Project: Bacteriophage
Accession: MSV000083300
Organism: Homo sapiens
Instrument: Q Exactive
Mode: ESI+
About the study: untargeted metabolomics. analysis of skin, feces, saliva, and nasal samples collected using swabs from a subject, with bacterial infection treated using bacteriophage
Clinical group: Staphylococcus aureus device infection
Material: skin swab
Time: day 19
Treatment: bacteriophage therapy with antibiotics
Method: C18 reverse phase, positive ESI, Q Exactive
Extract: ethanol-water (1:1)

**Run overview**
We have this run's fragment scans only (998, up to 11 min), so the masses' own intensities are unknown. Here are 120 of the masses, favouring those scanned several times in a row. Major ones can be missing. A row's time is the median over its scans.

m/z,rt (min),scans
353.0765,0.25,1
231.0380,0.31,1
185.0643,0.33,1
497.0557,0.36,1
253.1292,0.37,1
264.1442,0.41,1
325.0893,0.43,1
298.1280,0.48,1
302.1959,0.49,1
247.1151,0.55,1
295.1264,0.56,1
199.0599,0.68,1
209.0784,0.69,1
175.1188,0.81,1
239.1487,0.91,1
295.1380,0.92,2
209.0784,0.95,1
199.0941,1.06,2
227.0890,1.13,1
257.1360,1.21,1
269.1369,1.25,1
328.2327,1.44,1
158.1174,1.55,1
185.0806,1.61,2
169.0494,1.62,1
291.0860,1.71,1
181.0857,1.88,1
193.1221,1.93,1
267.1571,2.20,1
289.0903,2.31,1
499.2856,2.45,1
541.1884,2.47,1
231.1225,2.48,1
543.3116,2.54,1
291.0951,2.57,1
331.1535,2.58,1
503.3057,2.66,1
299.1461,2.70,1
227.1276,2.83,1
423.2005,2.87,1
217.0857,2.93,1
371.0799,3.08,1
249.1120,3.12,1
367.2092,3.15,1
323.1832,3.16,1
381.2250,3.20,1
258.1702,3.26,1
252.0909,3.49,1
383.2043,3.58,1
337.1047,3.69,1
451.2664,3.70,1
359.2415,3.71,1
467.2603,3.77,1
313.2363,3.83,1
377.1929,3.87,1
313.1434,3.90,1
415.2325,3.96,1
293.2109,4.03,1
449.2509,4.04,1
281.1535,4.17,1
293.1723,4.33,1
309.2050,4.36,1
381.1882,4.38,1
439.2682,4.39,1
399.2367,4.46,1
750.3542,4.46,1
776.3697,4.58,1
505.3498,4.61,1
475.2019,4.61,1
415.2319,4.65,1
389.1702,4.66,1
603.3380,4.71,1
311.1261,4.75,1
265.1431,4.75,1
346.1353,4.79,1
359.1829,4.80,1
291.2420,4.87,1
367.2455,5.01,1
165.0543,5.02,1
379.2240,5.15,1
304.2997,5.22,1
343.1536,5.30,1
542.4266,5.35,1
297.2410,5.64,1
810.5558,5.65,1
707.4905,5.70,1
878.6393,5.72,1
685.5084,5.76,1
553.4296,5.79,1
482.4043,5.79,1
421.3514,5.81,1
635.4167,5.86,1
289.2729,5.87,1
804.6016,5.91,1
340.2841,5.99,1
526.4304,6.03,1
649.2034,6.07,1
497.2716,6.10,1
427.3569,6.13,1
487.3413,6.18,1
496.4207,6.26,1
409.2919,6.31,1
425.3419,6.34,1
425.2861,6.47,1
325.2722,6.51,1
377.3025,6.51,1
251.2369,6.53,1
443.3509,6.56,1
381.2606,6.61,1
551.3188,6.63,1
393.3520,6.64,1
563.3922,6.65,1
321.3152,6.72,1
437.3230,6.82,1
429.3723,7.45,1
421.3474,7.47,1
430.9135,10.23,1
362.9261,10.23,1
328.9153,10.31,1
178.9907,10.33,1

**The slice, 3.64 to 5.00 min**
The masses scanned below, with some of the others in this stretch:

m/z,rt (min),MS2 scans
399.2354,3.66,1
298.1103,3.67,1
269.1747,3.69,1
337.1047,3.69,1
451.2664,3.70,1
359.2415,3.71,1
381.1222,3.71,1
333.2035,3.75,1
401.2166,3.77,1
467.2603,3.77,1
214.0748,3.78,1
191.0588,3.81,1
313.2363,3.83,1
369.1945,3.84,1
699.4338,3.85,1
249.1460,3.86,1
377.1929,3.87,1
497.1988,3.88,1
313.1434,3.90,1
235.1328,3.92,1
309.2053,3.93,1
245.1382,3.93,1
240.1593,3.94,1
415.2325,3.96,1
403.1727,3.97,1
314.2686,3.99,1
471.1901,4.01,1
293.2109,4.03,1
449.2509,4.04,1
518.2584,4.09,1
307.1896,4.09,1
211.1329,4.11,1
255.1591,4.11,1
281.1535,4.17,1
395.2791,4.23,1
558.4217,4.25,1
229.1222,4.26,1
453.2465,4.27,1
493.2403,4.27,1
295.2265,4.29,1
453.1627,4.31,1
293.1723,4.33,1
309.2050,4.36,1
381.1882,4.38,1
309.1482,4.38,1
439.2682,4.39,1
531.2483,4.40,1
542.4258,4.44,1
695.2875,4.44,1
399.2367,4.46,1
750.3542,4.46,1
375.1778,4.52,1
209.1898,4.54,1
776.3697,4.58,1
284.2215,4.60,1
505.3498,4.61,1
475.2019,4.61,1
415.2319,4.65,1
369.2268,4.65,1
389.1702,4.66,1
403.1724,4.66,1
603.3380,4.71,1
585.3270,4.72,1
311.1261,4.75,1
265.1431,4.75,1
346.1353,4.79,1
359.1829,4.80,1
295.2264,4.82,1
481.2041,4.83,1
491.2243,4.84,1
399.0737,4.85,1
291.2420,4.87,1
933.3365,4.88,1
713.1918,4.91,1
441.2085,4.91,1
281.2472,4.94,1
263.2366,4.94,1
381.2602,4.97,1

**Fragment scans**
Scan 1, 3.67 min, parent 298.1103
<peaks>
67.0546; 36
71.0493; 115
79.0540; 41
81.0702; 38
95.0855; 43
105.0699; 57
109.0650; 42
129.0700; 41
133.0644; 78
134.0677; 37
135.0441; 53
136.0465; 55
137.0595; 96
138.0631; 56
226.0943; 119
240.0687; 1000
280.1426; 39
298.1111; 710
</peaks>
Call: Ion formula probably C14H20NO4S+.
Fragment ions:
  71.0493: C4H7O+
  79.0540: C6H7+
  95.0855: C7H11+
  105.0699: C8H9+ (C6H11NO4S lost)
  109.0650: C7H9O+ (C7H11NO3S lost)
  129.0700: C10H9+ (C4H11NO4S lost)
  133.0644: C9H9O+ (C5H11NO3S lost)
  135.0441: C8H7O2+ (C6H13NO2S lost)
  137.0595: C8H9O2+ (C6H11NO2S lost)
  240.0687: C11H14NO3S+ (C3H6O lost)
  298.1111: C14H20NO4S+ precursor

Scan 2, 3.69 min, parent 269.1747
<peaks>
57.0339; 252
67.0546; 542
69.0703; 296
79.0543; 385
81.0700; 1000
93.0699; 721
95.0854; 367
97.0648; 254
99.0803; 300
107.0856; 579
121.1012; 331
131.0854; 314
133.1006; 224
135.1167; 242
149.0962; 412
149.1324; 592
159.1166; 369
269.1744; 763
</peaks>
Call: Ion formula C15H25O4+; adduct and structure open.
Fragment ions:
  57.0339: C3H5O+
  67.0546: C5H7+
  69.0703: C5H9+
  79.0543: C6H7+ (C9H18O4 lost)
  81.0700: C6H9+ (C9H16O4 lost)
  93.0699: C7H9+ (C8H16O4 lost)
  95.0854: C7H11+ (C8H14O4 lost)
  97.0648: C6H9O+ (C9H16O3 lost)
  99.0803: C6H11O+ (C9H14O3 lost)
  107.0856: C8H11+ (C7H14O4 lost)
  121.1012: C9H13+ (C6H12O4 lost)
  131.0854: C10H11+
  133.1006: C10H13+ (C5H12O4 lost)
  135.1167: C10H15+ (C5H10O4 lost)
  149.0962: C10H13O+ (C5H12O3 lost)
  149.1324: C11H17+ (C4H8O4 lost)
  159.1166: C12H15+
  269.1744: C15H25O4+ precursor

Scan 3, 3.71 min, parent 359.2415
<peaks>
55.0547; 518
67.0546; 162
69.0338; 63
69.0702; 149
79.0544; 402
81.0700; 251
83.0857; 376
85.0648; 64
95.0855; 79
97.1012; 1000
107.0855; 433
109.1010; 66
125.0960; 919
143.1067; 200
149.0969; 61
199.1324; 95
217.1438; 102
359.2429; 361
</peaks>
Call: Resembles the [M+H]+ spectrum of Bonactin (CCC(O)CC1CCC(C(C)C(=O)OC(C)CC2CCC(C(C)C(=O)O)O2)O1, m/z 401.2534); the precursor differs by -C2H2O. 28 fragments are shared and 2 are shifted. Formula C19H34O6, [M+H]+. The link is tentative.
Fragment ions:
  55.0547: C4H7+
  67.0546: C5H7+
  69.0338: C4H5O+
  69.0702: C5H9+
  79.0544: C6H7+
  81.0700: C6H9+
  83.0857: C6H11+
  85.0648: C5H9O+
  95.0855: C7H11+
  97.1012: C7H13+
  107.0855: C8H11+
  125.0960: C8H13O+
  143.1067: C8H15O2+
  149.0969: C10H13O+
  199.1324: C11H19O3+ (C8H16O3 lost)
  359.2429: C19H35O6+ precursor

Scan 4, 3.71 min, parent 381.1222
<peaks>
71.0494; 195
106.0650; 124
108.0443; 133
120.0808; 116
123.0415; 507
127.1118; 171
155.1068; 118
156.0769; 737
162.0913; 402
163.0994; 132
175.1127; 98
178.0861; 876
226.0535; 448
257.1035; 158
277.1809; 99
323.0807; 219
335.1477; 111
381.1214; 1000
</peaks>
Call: Likely formula C16H20N4O5S ([M+H]+, ion C16H21N4O5S+). Class: Benzene and substituted derivatives.
Possible structures for C16H20N4O5S [M+H]+ (probability):
  CCCC(=O)Nc1ccc(S(=O)(=O)Nc2cc(OC)nc(OC)n2)cc1: 0.07
  COc1cc(NS(=O)(=O)c2ccc(NCCC(C)=O)cc2)nc(OC)n1 (in silico): 0.03
  not listed: 0.90
Fragment ions:
  71.0494: C4H7O+
  106.0650: C7H8N+
  108.0443: C6H6NO+
  120.0808: C8H10N+
  127.1118: C8H15O+
  155.1068: C9H15O2+
  156.0769: C6H10N3O2+
  162.0913: C10H12NO+
  163.0994: C10H13NO+•
  178.0861: C10H12NO2+
  226.0535: C10H12NO3S+ (C6H9N3O2 lost)
  257.1035: C13H13N4O2+ (C3H8O3S lost)
  323.0807: C13H15N4O4S+ (C3H6O lost)
  335.1477: C16H21N3O5+•
  381.1214: C16H21N4O5S+ precursor

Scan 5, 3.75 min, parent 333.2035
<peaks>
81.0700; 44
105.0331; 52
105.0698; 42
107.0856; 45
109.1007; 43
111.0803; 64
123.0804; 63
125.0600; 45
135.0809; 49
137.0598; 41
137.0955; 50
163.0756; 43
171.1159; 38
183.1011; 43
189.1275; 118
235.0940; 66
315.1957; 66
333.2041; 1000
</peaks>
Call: Ion formula C18H30NaO4+; adduct and structure open. This ion alone may not settle the call.
Fragment ions:
  81.0700: C6H9+
  105.0331: C7H5O+
  105.0698: C8H9+
  107.0856: C8H11+
  109.1007: C8H13+
  111.0803: C7H11O+
  123.0804: C8H11O+
  125.0600: C7H9O2+
  135.0809: C9H11O+ (C9H19NaO3 lost)
  137.0598: C8H9O2+ (C10H21NaO2 lost)
  137.0955: C9H13O+ (C9H17NaO3 lost)
  163.0756: C10H11O2+
  171.1159: C13H15+
  183.1011: C10H15O3+ (C8H15NaO lost)
  189.1275: C13H17O+
  235.0940: C11H16NaO4+ (C7H14 lost)
  333.2041: C18H30NaO4+ precursor

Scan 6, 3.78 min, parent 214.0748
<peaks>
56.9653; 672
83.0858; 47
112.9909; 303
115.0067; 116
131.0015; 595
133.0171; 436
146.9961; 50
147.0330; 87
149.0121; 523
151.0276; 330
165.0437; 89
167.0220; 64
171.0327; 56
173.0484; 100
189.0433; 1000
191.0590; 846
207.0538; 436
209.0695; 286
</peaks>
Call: Reads as calcium adduct ion (CaC8H16NO3+).

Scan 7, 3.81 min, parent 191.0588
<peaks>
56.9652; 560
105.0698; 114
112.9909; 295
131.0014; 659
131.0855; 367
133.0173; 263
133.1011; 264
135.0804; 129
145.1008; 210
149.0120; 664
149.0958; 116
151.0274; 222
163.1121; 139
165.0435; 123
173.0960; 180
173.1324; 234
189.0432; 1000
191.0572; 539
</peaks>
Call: Reads as calcium adduct ion (CaC6H15O4+).

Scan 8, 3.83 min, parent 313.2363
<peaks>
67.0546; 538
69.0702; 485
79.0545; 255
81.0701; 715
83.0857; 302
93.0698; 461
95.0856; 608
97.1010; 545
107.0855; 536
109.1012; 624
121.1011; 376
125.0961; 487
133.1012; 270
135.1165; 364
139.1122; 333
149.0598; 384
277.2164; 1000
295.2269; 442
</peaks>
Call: Ion formula C18H33O4+; adduct and structure open.
Fragment ions:
  67.0546: C5H7+
  69.0702: C5H9+
  79.0545: C6H7+
  81.0701: C6H9+
  83.0857: C6H11+
  93.0698: C7H9+
  95.0856: C7H11+
  97.1010: C7H13+
  107.0855: C8H11+
  109.1012: C8H13+
  121.1011: C9H13+ (C9H20O4 lost)
  125.0961: C8H13O+ (C10H20O3 lost)
  133.1012: C10H13+
  135.1165: C10H15+ (C8H18O4 lost)
  139.1122: C9H15O+ (C9H18O3 lost)
  149.0598: C9H9O2+
  277.2164: C18H29O2+ (2 H2O lost)
  295.2269: C18H31O3+ (H2O lost)

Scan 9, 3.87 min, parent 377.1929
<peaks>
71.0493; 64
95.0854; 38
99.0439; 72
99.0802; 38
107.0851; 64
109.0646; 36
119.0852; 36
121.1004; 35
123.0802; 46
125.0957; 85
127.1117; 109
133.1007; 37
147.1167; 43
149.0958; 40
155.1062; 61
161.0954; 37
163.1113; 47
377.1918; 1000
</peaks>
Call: Ion formula C19H30NaO6+; adduct and structure open. This ion alone may not settle the call.
Fragment ions:
  71.0493: C4H7O+
  95.0854: C7H11+
  99.0439: C5H7O2+
  99.0802: C6H11O+
  107.0851: C8H11+
  109.0646: C7H9O+
  119.0852: C9H11+
  121.1004: C9H13+
  123.0802: C8H11O+
  125.0957: C8H13O+
  127.1117: C8H15O+
  133.1007: C10H13+
  147.1167: C11H15+
  149.0958: C10H13O+
  155.1062: C9H15O2+
  161.0954: C11H13O+
  163.1113: C11H15O+
  377.1918: C19H30NaO6+ precursor

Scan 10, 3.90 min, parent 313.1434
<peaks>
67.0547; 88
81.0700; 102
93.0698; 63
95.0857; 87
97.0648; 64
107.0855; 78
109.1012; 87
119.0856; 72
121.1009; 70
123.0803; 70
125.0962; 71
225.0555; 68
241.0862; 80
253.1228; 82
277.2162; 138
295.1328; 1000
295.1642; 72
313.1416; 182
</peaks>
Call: Ion formula C19H21O4+; adduct and structure open.
Fragment ions:
  67.0547: C5H7+
  81.0700: C6H9+
  93.0698: C7H9+
  95.0857: C7H11+
  97.0648: C6H9O+
  107.0855: C8H11+
  109.1012: C8H13+
  119.0856: C9H11+ (C10H10O4 lost)
  121.1009: C9H13+ (C10H8O4 lost)
  123.0803: C8H11O+ (C11H10O3 lost)
  125.0962: C8H13O+ (C11H8O3 lost)
  225.0555: C14H9O3+ (C5H12O lost)
  241.0862: C15H13O3+ (C4H8O lost)
  253.1228: C17H17O2+ (C2H4O2 lost)
  295.1328: C19H19O3+ (H2O lost)
  313.1416: C19H21O4+ precursor

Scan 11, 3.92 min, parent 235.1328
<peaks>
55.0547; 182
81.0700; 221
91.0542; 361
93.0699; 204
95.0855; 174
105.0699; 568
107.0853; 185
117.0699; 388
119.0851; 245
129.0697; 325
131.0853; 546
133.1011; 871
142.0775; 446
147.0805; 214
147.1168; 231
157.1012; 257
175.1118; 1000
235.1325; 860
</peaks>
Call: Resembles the [M+H]+ spectrum of Eremofortin B (CC(C)=C1CC2(C)C(=CC1=O)C1OC1C(O)C2C, m/z 249.1485); the precursor differs by -CH2. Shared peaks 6, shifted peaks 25. Ion C14H19O3+, neutral C14H18O3. Treat the relationship as a lead only.
Fragment ions:
  55.0547: C4H7+ (C10H12O3 lost)
  81.0700: C6H9+ (C8H10O3 lost)
  91.0542: C7H7+ (C7H12O3 lost)
  93.0699: C7H9+ (C7H10O3 lost)
  95.0855: C7H11+ (C7H8O3 lost)
  105.0699: C8H9+ (C6H10O3 lost)
  107.0853: C8H11+ (C6H8O3 lost)
  117.0699: C9H9+ (C5H10O3 lost)
  119.0851: C9H11+ (C5H8O3 lost)
  129.0697: C10H9+ (C4H10O3 lost)
  131.0853: C10H11+ (C4H8O3 lost)
  133.1011: C10H13+ (C4H6O3 lost)
  142.0775: C11H10+•
  147.0805: C10H11O+ (C4H8O2 lost)
  147.1168: C11H15+ (C3H4O3 lost)
  157.1012: C12H13+ (C2H6O3 lost)
  175.1118: C12H15O+ (C2H4O2 lost)
  235.1325: C14H19O3+ precursor

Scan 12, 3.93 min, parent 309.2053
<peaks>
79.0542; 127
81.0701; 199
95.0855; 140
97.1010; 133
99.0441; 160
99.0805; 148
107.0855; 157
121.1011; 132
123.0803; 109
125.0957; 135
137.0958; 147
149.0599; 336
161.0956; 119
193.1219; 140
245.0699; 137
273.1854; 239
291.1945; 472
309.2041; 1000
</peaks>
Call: Ion formula C18H29O4+; adduct and structure open.
Fragment ions:
  79.0542: C6H7+
  81.0701: C6H9+
  95.0855: C7H11+
  97.1010: C7H13+
  99.0441: C5H7O2+
  99.0805: C6H11O+
  107.0855: C8H11+
  121.1011: C9H13+ (C9H16O4 lost)
  123.0803: C8H11O+ (C10H18O3 lost)
  125.0957: C8H13O+ (C10H16O3 lost)
  137.0958: C9H13O+ (C9H16O3 lost)
  149.0599: C9H9O2+ (C9H20O2 lost)
  161.0956: C11H13O+ (C7H16O3 lost)
  193.1219: C12H17O2+ (C6H12O2 lost)
  273.1854: C18H25O2+ (2 H2O lost)
  291.1945: C18H27O3+ (H2O lost)
  309.2041: C18H29O4+ precursor

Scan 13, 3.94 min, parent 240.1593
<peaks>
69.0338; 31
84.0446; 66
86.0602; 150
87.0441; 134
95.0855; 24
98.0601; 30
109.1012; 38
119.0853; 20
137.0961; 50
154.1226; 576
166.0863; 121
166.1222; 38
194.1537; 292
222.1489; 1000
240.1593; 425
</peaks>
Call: Likely formula C13H21NO3 ([M+H]+, ion C13H22NO3+).
Fragment ions:
  84.0446: C4H6NO+ (C9H16O2 lost)
  86.0602: C4H8NO+ (C9H14O2 lost)
  87.0441: C4H7O2+ (C9H15NO lost)
  137.0961: C9H13O+ (C4H9NO2 lost)
  154.1226: C9H16NO+ (C4H6O2 lost)
  166.0863: C9H12NO2+ (C4H10O lost)
  194.1537: C12H20NO+ (CH2O2 lost)
  222.1489: C13H20NO2+ (H2O lost)
  240.1593: C13H22NO3+ precursor

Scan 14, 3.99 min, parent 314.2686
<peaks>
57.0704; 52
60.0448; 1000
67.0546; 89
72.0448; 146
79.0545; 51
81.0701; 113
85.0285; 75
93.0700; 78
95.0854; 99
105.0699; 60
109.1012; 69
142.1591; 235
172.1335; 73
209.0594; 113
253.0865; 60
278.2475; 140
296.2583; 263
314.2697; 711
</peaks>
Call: Ion formula C18H36NO3+; adduct and structure open.
Fragment ions:
  57.0704: C4H9+
  60.0448: C2H6NO+
  67.0546: C5H7+
  72.0448: C3H6NO+
  79.0545: C6H7+
  81.0701: C6H9+
  85.0285: C4H5O2+
  93.0700: C7H9+
  95.0854: C7H11+
  105.0699: C8H9+
  109.1012: C8H13+
  142.1591: C9H20N+ (C9H16O3 lost)
  172.1335: C9H18NO2+ (C9H18O lost)
  278.2475: C18H32NO+ (2 H2O lost)
  296.2583: C18H34NO2+ (H2O lost)
  314.2697: C18H36NO3+ precursor

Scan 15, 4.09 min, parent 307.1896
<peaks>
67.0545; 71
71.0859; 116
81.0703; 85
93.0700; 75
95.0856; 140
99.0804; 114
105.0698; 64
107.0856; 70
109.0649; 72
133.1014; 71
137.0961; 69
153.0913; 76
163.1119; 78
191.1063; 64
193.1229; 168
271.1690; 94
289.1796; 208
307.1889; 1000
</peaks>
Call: Ion formula C18H27O4+; adduct and structure open.
Fragment ions:
  67.0545: C5H7+
  71.0859: C5H11+
  81.0703: C6H9+
  93.0700: C7H9+
  95.0856: C7H11+
  99.0804: C6H11O+
  105.0698: C8H9+
  107.0856: C8H11+
  109.0649: C7H9O+ (C11H18O3 lost)
  133.1014: C10H13+ (C8H14O4 lost)
  137.0961: C9H13O+ (C9H14O3 lost)
  153.0913: C9H13O2+ (C9H14O2 lost)
  163.1119: C11H15O+ (C7H12O3 lost)
  191.1063: C12H15O2+ (C6H12O2 lost)
  193.1229: C12H17O2+ (C6H10O2 lost)
  271.1690: C18H23O2+ (2 H2O lost)
  289.1796: C18H25O3+ (H2O lost)
  307.1889: C18H27O4+ precursor

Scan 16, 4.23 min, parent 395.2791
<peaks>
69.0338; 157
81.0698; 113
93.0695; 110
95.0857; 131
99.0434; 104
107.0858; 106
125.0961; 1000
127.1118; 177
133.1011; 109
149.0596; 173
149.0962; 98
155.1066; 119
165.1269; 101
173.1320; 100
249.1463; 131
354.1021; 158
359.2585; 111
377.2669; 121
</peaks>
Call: The ion is best explained as C23H39O5+.
Fragment ions:
  69.0338: C4H5O+
  81.0698: C6H9+
  93.0695: C7H9+
  95.0857: C7H11+
  99.0434: C5H7O2+
  107.0858: C8H11+
  125.0961: C8H13O+
  127.1118: C8H15O+
  133.1011: C10H13+
  149.0596: C9H9O2+
  149.0962: C10H13O+
  155.1066: C9H15O2+
  165.1269: C11H17O+
  173.1320: C13H17+
  359.2585: C23H35O3+ (2 H2O lost)

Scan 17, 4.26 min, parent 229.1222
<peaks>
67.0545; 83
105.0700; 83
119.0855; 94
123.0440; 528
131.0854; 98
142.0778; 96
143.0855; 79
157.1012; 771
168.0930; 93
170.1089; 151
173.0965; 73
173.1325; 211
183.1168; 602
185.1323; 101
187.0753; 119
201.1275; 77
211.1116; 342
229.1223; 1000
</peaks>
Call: Ion formula C15H17O2+; adduct and structure open.
Fragment ions:
  67.0545: C5H7+ (C10H10O2 lost)
  105.0700: C8H9+ (C7H8O2 lost)
  119.0855: C9H11+ (C6H6O2 lost)
  123.0440: C7H7O2+ (C8H10 lost)
  131.0854: C10H11+ (C5H6O2 lost)
  142.0778: C11H10+•
  143.0855: C11H11+ (C4H6O2 lost)
  157.1012: C12H13+ (C3H4O2 lost)
  168.0930: C13H12+•
  170.1089: C13H14+•
  173.0965: C12H13O+ (C3H4O lost)
  173.1325: C13H17+ (C2O2 lost)
  183.1168: C14H15+ (CH2O2 lost)
  185.1323: C14H17+ (CO2 lost)
  187.0753: C12H11O2+ (C3H6 lost)
  201.1275: C14H17O+ (CO lost)
  211.1116: C15H15O+ (H2O lost)
  229.1223: C15H17O2+ precursor

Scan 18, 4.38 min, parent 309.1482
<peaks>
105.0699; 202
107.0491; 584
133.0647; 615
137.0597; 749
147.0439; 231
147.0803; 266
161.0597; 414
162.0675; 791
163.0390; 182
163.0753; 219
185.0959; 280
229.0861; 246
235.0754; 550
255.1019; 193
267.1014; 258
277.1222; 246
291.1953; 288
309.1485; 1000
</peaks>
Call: Ion formula C20H21O3+; adduct and structure open.
Fragment ions:
  105.0699: C8H9+
  107.0491: C7H7O+
  133.0647: C9H9O+ (C11H12O2 lost)
  137.0597: C8H9O2+ (C12H12O lost)
  147.0439: C9H7O2+ (C11H14O lost)
  147.0803: C10H11O+ (C10H10O2 lost)
  161.0597: C10H9O2+ (C10H12O lost)
  162.0675: C10H10O2+•
  163.0390: C9H7O3+ (C11H14 lost)
  163.0753: C10H11O2+ (C10H10O lost)
  185.0959: C13H13O+ (C7H8O2 lost)
  229.0861: C14H13O3+ (C6H8 lost)
  235.0754: C16H11O2+ (C4H10O lost)
  255.1019: C16H15O3+ (C4H6 lost)
  267.1014: C17H15O3+ (C3H6 lost)
  277.1222: C19H17O2+ (CH4O lost)
  309.1485: C20H21O3+ precursor

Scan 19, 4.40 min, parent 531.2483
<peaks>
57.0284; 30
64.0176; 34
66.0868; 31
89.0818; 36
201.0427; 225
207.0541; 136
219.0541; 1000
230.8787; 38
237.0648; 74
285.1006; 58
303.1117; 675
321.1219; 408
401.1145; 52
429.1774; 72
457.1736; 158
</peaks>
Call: Formula candidates: C23H39N4O8S+, score 0.09.

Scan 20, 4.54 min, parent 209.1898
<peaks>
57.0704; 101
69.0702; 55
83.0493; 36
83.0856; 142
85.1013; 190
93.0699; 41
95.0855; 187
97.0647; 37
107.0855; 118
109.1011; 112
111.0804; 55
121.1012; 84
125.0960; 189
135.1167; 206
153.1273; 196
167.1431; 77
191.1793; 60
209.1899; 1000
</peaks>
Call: Ion formula C14H25O+; adduct and structure open.
Fragment ions:
  57.0704: C4H9+ (C10H16O lost)
  69.0702: C5H9+ (C9H16O lost)
  83.0493: C5H7O+ (C9H18 lost)
  83.0856: C6H11+ (C8H14O lost)
  85.1013: C6H13+ (C8H12O lost)
  93.0699: C7H9+ (C7H16O lost)
  95.0855: C7H11+ (C7H14O lost)
  97.0647: C6H9O+ (C8H16 lost)
  107.0855: C8H11+ (C6H14O lost)
  109.1011: C8H13+ (C6H12O lost)
  111.0804: C7H11O+ (C7H14 lost)
  121.1012: C9H13+ (C5H12O lost)
  125.0960: C8H13O+ (C6H12 lost)
  135.1167: C10H15+ (C4H10O lost)
  153.1273: C10H17O+ (C4H8 lost)
  167.1431: C11H19O+ (C3H6 lost)
  191.1793: C14H23+ (H2O lost)
  209.1899: C14H25O+ precursor

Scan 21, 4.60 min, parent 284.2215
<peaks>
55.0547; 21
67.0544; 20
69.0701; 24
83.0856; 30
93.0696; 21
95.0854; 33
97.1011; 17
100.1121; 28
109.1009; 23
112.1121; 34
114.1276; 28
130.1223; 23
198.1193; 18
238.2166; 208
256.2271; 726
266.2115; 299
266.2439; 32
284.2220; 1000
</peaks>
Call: Ion formula C16H30NO3+; adduct and structure open.
Fragment ions:
  83.0856: C6H11+
  95.0854: C7H11+ (C9H19NO3 lost)
  112.1121: C7H14N+ (C9H16O3 lost)
  238.2166: C15H28NO+ (CH2O2 lost)
  256.2271: C15H30NO2+ (CO lost)
  266.2115: C16H28NO2+ (H2O lost)
  284.2220: C16H30NO3+ precursor

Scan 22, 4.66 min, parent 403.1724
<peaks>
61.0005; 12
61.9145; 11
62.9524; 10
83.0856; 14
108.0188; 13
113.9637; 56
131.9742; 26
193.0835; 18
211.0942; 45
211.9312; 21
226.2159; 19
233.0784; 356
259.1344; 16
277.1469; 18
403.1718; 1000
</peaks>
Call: Ion formula C20H28NaO7+; adduct and structure open.
Fragment ions:
  193.0835: C9H14NaO3+
  211.0942: C9H16NaO4+ (C11H12O3 lost)
  233.0784: C11H14NaO4+ (C9H14O3 lost)
  403.1718: C20H28NaO7+ precursor

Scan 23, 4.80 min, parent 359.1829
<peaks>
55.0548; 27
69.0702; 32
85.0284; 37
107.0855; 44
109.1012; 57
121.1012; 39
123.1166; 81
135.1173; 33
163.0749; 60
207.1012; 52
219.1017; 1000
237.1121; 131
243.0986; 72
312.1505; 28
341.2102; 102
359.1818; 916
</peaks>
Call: Ion formula probably C19H28NaO5+. This scan alone may not settle the call.
Fragment ions:
  107.0855: C8H11+
  109.1012: C8H13+
  123.1166: C9H15+
  163.0749: C10H11O2+ (C9H17NaO3 lost)
  207.1012: C12H15O3+ (C7H13NaO2 lost)
  219.1017: C13H15O3+ (C6H13NaO2 lost)
  237.1121: C13H17O4+ (C6H11NaO lost)
  243.0986: C13H16NaO3+ (C6H12O2 lost)
  359.1818: C19H28NaO5+ precursor

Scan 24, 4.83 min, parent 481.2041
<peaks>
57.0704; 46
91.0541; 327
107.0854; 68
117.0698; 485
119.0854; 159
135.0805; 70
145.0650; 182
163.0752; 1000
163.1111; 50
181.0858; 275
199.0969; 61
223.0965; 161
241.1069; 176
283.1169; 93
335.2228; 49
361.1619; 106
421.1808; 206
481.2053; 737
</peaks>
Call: Low-mass fragments fit 135.0805 C9H11O+, 119.0854 C9H11+, 117.0698 C9H9+, 107.0854 C8H11+, 91.0541 C7H7+. Commonly read as 91.0541 (benzyl or tropylium), though other structures fit. Formula candidates: C22H34NaO10+, score 0.34.

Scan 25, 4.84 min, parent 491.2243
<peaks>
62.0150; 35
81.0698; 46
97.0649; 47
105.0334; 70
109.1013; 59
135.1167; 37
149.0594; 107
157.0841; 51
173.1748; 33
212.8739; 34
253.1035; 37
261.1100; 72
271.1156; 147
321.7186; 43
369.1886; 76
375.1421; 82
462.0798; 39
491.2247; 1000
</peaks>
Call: Likely formula C24H36O9 ([M+Na]+, ion C24H36NaO9+). Class: Benzene and substituted derivatives.
Fragment ions:
  81.0698: C6H9+
  97.0649: C6H9O+
  105.0334: C7H5O+
  109.1013: C8H13+
  135.1167: C10H15+
  149.0594: C9H9O2+
  157.0841: C6H14NaO3+
  253.1035: C11H18NaO5+
  261.1100: C13H18NaO4+
  271.1156: C11H20NaO6+
  369.1886: C17H30NaO7+ (C7H6O2 lost)
  375.1421: C18H24NaO7+ (C6H12O2 lost)
  491.2247: C24H36NaO9+ precursor

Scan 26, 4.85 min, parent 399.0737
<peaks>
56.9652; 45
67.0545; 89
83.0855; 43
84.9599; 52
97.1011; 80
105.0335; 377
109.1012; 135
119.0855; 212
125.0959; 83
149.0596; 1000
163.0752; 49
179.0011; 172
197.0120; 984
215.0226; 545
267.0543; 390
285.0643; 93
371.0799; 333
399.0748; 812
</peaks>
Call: Mass differences fit CO to 371.0799. Low-mass fragments fit 125.0959 C8H13O+, 119.0855 C9H11+, 109.1012 C8H13+, 97.1011 C7H13+, 67.0545 C5H7+. Formula candidates: C17H19O9S+, score 0.50.

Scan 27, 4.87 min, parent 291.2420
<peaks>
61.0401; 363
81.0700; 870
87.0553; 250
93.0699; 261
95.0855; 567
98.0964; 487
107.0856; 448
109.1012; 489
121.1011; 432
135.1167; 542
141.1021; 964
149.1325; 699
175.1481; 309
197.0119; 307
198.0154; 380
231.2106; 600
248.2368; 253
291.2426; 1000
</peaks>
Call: Ion formula probably C18H31N2O+.
Fragment ions:
  81.0700: C6H9+
  87.0553: C3H7N2O+
  93.0699: C7H9+ (C11H22N2O lost)
  95.0855: C7H11+ (C11H20N2O lost)
  98.0964: C6H12N+ (C12H19NO lost)
  107.0856: C8H11+ (C10H20N2O lost)
  109.1012: C8H13+ (C10H18N2O lost)
  121.1011: C9H13+ (C9H18N2O lost)
  135.1167: C10H15+ (C8H16N2O lost)
  141.1021: C7H13N2O+ (C11H18 lost)
  149.1325: C11H17+ (C7H14N2O lost)
  175.1481: C13H19+ (C5H12N2O lost)
  231.2106: C17H27+ (CH4N2O lost)
  248.2368: C17H30N+ (HNCO lost)
  291.2426: C18H31N2O+ precursor

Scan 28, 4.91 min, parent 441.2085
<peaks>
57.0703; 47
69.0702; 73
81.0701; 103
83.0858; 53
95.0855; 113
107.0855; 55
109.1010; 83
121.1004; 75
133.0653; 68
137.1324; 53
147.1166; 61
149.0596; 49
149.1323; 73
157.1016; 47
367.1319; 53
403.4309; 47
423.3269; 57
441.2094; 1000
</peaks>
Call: Ion formula probably C20H34NaO9+. This scan alone may not settle the call.
Fragment ions:
  57.0703: C4H9+
  69.0702: C5H9+
  81.0701: C6H9+
  83.0858: C6H11+
  95.0855: C7H11+
  107.0855: C8H11+
  109.1010: C8H13+
  121.1004: C9H13+
  133.0653: C9H9O+
  137.1324: C10H17+
  147.1166: C11H15+
  149.0596: C9H9O2+
  149.1323: C11H17+
  157.1016: C12H13+
  441.2094: C20H34NaO9+ precursor

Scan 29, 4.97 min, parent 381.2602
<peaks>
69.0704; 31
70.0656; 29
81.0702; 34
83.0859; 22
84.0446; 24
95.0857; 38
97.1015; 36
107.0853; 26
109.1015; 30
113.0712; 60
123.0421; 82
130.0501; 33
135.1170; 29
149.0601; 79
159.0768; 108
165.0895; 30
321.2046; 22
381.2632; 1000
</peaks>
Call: Low-mass fragments fit 159.0768 C6H11N2O3+, 135.1170 C10H15+, 130.0501 C5H8NO3+, 113.0712 C5H9N2O+, 109.1015 C8H13+, 107.0853 C8H11+, 97.1015 C7H13+, 95.0857 C7H11+, 84.0446 C4H6NO+, 83.0859 C6H11+, 81.0702 C6H9+, 70.0656 C4H8N+, 69.0704 C5H9+. Commonly read as 84.0446 (glutamate or glutamine fragment), 70.0656 (proline immonium), though other structures fit.

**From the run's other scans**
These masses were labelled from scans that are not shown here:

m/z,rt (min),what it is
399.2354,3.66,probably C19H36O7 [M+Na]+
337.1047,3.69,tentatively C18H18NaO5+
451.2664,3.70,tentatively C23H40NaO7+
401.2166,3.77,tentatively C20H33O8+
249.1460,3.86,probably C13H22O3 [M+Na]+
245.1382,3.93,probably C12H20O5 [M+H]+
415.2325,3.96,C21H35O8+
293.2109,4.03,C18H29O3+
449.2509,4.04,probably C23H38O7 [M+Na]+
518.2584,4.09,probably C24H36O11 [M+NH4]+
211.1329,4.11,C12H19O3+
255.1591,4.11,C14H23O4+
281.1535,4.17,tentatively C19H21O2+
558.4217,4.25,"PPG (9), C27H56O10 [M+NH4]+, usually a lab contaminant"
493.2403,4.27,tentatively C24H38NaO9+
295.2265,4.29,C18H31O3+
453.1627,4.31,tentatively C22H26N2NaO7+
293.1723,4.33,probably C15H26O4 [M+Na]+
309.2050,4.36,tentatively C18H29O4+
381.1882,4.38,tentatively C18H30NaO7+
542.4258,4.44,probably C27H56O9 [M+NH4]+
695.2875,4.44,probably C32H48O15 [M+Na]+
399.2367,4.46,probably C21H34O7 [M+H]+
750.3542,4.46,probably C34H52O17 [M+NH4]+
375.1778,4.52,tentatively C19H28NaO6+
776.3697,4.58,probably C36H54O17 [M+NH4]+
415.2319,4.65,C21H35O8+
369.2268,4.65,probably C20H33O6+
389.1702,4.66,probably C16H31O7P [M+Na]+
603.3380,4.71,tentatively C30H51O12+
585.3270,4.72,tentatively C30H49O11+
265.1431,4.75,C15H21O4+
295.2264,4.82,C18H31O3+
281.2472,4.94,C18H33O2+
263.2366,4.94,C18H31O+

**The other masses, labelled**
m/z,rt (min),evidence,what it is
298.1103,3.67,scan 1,tentatively C14H20NO4S+
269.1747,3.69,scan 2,C15H25O4+
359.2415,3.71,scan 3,probably C19H34O6 [M+H]+
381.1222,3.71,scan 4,probably C16H20N4O5S [M+H]+
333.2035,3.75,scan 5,probably C18H30NaO4+
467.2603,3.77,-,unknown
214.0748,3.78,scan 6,probably a calcium adduct ion
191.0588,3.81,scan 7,probably a calcium adduct ion
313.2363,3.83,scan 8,C18H33O4+
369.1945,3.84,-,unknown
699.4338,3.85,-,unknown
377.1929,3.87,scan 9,probably C19H30NaO6+
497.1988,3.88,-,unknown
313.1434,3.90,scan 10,C19H21O4+
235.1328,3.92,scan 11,probably C14H18O3 [M+H]+
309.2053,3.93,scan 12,C18H29O4+
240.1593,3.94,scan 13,probably C13H21NO3 [M+H]+
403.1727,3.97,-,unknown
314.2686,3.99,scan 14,C18H36NO3+
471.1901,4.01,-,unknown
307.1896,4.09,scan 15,C18H27O4+
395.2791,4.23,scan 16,C23H39O5+
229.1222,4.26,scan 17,C15H17O2+
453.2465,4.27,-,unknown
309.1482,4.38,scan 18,C20H21O3+
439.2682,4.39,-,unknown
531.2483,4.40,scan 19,unknown
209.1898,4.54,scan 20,C14H25O+
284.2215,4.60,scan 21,C16H30NO3+
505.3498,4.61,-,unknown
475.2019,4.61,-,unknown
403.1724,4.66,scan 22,C20H28NaO7+
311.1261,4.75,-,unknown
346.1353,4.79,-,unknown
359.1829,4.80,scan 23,tentatively C19H28NaO5+
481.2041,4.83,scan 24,unknown
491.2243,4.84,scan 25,probably C24H36O9 [M+Na]+
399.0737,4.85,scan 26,unknown
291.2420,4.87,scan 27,tentatively C18H31N2O+
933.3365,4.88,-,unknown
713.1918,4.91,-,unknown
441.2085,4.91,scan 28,tentatively C20H34NaO9+
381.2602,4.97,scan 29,unknown